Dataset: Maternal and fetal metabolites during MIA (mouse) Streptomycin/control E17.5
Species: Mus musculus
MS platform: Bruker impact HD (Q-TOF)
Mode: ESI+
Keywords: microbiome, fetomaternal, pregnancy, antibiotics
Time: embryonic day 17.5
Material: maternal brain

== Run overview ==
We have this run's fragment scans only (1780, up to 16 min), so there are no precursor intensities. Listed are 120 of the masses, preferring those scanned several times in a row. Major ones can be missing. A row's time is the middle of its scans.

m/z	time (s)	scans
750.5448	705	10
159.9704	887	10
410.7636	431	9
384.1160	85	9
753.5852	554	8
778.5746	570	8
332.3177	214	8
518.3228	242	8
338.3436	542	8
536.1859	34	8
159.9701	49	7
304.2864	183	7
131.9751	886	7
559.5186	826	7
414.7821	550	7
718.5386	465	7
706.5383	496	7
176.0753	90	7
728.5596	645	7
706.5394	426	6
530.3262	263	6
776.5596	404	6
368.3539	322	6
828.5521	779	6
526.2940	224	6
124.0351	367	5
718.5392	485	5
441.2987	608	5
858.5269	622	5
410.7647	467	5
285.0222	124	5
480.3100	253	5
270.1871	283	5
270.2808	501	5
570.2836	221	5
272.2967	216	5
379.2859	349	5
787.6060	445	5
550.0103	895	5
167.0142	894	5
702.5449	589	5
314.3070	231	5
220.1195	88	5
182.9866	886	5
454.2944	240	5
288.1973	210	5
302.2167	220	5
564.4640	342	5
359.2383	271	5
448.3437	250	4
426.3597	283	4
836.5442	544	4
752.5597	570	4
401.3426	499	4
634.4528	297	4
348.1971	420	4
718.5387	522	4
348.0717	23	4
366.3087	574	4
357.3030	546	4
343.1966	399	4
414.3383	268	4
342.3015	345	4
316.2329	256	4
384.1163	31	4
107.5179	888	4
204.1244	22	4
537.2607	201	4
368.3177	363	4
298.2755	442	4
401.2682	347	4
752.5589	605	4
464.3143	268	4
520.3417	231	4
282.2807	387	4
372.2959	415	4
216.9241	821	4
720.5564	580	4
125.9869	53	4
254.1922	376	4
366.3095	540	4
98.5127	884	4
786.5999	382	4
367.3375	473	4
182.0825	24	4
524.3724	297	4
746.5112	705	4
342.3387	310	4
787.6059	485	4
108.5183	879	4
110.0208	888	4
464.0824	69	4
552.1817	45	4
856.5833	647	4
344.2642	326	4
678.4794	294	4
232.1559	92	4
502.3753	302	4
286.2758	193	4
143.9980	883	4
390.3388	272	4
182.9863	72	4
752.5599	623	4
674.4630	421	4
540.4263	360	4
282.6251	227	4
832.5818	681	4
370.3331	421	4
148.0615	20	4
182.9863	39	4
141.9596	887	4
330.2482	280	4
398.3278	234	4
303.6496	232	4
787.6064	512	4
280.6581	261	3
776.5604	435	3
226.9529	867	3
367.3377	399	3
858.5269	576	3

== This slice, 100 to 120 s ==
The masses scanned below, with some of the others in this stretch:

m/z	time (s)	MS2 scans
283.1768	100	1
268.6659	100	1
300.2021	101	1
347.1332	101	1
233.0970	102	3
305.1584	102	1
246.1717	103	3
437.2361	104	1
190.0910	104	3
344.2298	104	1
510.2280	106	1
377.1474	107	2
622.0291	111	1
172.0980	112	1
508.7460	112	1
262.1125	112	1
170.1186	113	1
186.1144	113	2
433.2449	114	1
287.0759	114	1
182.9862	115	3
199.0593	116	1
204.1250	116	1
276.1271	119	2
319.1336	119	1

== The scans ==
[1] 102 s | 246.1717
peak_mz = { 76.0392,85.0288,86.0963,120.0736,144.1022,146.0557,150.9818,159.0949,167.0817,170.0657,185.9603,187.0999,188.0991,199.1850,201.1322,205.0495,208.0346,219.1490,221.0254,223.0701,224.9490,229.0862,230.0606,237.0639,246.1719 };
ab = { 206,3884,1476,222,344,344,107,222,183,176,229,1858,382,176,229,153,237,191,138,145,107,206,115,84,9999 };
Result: Tentative composition C12H24NO4+. A better scan would help confirm this. Confidence 0.88.
Fragment ions:
- 76.0392 C2H6NO2+
- 85.0288 C4H5O2+
- 86.0963 C5H12N+
- 144.1022 C7H14NO2+
- 246.1719 precursor

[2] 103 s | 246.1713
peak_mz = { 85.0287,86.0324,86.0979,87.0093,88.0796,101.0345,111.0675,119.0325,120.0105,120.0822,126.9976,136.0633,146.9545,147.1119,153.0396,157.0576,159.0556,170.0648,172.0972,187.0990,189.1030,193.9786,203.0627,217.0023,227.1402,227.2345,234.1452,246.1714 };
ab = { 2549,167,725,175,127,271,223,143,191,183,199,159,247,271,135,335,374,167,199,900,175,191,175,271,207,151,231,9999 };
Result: Tentative composition C12H24NO4+.

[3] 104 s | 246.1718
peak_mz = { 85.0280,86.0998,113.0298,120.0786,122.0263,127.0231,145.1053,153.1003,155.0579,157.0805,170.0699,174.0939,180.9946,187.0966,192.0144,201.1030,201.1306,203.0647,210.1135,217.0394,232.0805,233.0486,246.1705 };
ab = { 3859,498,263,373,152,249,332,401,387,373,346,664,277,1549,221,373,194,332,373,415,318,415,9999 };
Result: Composition C12H24NO4+; not identified further. A better scan would help confirm this. Confidence 0.92.
Fragment ions:
- 85.0280 C4H5O2+
- 187.0966 C9H15O4+ (C3H9N lost)
- 246.1705 precursor

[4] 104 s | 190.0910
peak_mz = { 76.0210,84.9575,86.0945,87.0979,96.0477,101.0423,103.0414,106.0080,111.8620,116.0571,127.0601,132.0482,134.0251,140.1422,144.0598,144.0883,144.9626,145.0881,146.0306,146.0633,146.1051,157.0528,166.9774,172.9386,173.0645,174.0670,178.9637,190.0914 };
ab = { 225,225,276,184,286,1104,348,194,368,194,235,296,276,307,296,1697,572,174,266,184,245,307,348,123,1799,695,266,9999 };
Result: Tentative composition C8H16NO2S+. A better scan would help confirm this.

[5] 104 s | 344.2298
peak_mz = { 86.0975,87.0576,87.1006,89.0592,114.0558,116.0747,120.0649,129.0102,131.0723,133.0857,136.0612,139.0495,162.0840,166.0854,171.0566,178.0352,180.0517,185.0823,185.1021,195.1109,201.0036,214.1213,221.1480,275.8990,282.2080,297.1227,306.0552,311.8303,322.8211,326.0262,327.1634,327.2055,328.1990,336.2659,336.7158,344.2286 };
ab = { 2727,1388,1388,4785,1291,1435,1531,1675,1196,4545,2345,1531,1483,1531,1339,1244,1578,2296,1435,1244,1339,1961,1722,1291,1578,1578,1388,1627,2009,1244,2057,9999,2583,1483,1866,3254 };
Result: Low-mass fragments fit 120.0649 C4H10NO3+, 114.0558 C5H8NO2+, 89.0592 C4H9O2+, 86.0975 C5H12N+. Commonly read as 89.0592 (polyethylene glycol unit), 86.0975 (leucine or isoleucine immonium), though other structures fit.

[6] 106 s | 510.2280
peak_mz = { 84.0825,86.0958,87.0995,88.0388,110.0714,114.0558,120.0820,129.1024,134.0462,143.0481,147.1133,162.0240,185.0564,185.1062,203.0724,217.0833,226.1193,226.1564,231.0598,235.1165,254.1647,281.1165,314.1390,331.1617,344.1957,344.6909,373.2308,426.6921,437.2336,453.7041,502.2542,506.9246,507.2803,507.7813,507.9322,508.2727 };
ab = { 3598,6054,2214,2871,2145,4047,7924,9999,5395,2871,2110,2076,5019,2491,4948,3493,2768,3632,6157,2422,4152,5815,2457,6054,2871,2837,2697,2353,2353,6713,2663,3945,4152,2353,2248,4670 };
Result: Low-mass fragments fit 147.1133 C6H15N2O2+, 114.0558 C5H8NO2+, 110.0714 C5H8N3+, 88.0388 C3H6NO2+, 86.0958 C5H12N+. Commonly read as 110.0714 (histidine immonium), 86.0958 (leucine or isoleucine immonium), though other structures fit.

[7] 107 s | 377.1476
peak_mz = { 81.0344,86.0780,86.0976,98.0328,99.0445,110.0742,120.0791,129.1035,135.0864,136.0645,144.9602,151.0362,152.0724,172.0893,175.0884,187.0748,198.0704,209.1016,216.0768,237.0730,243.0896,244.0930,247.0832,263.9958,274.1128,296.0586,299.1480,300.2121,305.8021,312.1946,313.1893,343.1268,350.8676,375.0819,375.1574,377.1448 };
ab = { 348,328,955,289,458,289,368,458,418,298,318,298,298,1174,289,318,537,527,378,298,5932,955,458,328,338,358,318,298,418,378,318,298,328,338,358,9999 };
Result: Tentatively Riboflavin, Cc1cc2nc3c(=O)[nH]c(=O)nc-3n(CC(O)C(O)C(O)CO)c2cc1C (C17H20N4O6, [M+H]+). Confidence 0.56. Likely class: Pteridines and derivatives.
Fragment ions:
- 81.0344 C5H5O+
- 86.0976 C5H12N+
- 99.0445 C5H7O2+
- 129.1035 C6H13N2O+
- 151.0362 C3H7N2O5+
- 172.0893 C12H12O+•
- 216.0768 C11H10N3O2+
- 243.0896 C14H13NO3+•
- 247.0832 C11H11N4O3+
- 377.1448 precursor
Candidates for C17H20N4O6 [M+H]+, with the chance of each:
- 56% Riboflavin, Cc1cc2nc3c(=O)[nH]c(=O)nc-3n(CC(O)C(O)C(O)CO)c2cc1C
- 5% Cc1ccc2c(nc3c(=O)[nH]c(=O)nc-3n2CC(O)C(O)C(O)CO)c1C
- 39% not listed

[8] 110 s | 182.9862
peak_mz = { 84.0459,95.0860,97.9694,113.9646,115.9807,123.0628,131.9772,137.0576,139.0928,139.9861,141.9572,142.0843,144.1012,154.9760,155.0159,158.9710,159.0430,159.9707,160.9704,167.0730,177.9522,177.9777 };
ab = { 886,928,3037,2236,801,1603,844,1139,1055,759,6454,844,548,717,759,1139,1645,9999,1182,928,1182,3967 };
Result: Reads as inorganic or metal-containing ion. Confidence 0.80.

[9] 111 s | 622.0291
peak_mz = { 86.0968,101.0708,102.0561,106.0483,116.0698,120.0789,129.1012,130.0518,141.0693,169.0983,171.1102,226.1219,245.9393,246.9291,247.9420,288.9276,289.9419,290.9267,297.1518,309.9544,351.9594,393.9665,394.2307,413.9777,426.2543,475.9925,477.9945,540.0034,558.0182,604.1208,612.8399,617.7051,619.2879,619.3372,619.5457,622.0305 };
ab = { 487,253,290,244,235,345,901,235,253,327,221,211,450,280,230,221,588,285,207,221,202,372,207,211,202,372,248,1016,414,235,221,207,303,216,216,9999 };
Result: Low-mass fragments fit 101.0708 C4H9N2O+, 86.0968 C5H12N+. Commonly read as 86.0968 (leucine or isoleucine immonium), though other structures fit.

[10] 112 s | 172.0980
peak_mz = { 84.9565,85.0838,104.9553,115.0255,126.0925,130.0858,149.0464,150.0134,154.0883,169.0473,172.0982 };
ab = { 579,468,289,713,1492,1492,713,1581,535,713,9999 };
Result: Tentative composition C8H14NO3+. A better scan would help confirm this.

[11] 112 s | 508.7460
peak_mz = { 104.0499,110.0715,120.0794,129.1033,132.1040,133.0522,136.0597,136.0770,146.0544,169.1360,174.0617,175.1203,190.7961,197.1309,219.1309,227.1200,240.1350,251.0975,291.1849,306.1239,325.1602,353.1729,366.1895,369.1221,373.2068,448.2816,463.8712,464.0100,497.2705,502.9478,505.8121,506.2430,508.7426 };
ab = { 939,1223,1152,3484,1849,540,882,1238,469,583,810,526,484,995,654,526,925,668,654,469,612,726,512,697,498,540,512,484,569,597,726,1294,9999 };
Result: Low-mass fragments fit 129.1033 C6H13N2O+, 110.0715 C5H8N3+, 104.0499 C7H6N+. Commonly read as 110.0715 (histidine immonium), though other structures fit.

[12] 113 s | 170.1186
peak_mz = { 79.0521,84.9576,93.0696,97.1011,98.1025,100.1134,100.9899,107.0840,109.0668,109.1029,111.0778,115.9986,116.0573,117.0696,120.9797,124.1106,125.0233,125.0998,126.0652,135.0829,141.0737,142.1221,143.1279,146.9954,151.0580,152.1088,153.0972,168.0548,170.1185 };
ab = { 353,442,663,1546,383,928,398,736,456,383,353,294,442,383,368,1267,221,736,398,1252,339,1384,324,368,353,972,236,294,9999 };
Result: Tentative composition C9H16NO2+.

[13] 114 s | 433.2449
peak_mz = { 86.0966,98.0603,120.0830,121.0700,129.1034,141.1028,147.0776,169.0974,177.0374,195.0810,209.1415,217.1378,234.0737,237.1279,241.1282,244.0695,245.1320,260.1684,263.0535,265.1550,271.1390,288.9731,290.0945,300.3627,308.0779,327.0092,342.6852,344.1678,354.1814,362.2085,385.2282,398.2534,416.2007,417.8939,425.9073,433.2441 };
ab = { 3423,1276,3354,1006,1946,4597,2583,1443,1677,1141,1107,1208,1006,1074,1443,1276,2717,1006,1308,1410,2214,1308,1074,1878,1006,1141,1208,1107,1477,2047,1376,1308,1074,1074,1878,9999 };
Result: Tentative composition C22H33N4O5+.

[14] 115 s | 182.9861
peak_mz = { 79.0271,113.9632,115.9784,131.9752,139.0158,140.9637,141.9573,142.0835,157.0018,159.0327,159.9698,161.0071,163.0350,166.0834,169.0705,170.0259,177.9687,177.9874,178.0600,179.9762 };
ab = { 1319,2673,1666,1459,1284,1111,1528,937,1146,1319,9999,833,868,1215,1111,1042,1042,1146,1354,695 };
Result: Reads as inorganic or metal-containing ion. A better scan would help confirm this. Confidence 0.70.

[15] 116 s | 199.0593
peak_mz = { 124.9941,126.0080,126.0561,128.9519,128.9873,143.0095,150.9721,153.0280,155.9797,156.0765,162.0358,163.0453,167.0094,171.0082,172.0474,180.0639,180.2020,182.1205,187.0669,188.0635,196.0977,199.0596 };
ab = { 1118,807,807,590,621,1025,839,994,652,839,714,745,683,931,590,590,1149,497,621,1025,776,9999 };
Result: Tentative composition C9H11O5+. A better scan would help confirm this.

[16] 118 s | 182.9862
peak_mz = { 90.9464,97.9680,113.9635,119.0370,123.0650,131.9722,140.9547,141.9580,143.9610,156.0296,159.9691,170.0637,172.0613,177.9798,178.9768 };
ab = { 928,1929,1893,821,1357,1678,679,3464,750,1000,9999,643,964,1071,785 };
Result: Reads as inorganic or metal-containing ion. Confidence 0.80.

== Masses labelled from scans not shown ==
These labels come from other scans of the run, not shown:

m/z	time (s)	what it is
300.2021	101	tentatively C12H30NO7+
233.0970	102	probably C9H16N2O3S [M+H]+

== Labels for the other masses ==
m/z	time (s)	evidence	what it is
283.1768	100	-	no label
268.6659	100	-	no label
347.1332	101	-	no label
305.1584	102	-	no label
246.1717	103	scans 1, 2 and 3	tentatively C12H24NO4+
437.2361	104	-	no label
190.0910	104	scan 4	tentatively C8H16NO2S+
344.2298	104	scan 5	no label
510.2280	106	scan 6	no label
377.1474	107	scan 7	tentatively Riboflavin, C17H20N4O6 [M+H]+
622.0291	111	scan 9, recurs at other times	no label (perhaps background, or a peak's tail)
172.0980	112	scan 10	tentatively C8H14NO3+
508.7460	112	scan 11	no label
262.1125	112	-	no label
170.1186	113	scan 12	tentatively C9H16NO2+
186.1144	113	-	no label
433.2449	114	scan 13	tentatively C22H33N4O5+
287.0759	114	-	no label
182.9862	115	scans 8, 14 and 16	probably an inorganic or metal-containing ion
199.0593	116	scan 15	tentatively C9H11O5+
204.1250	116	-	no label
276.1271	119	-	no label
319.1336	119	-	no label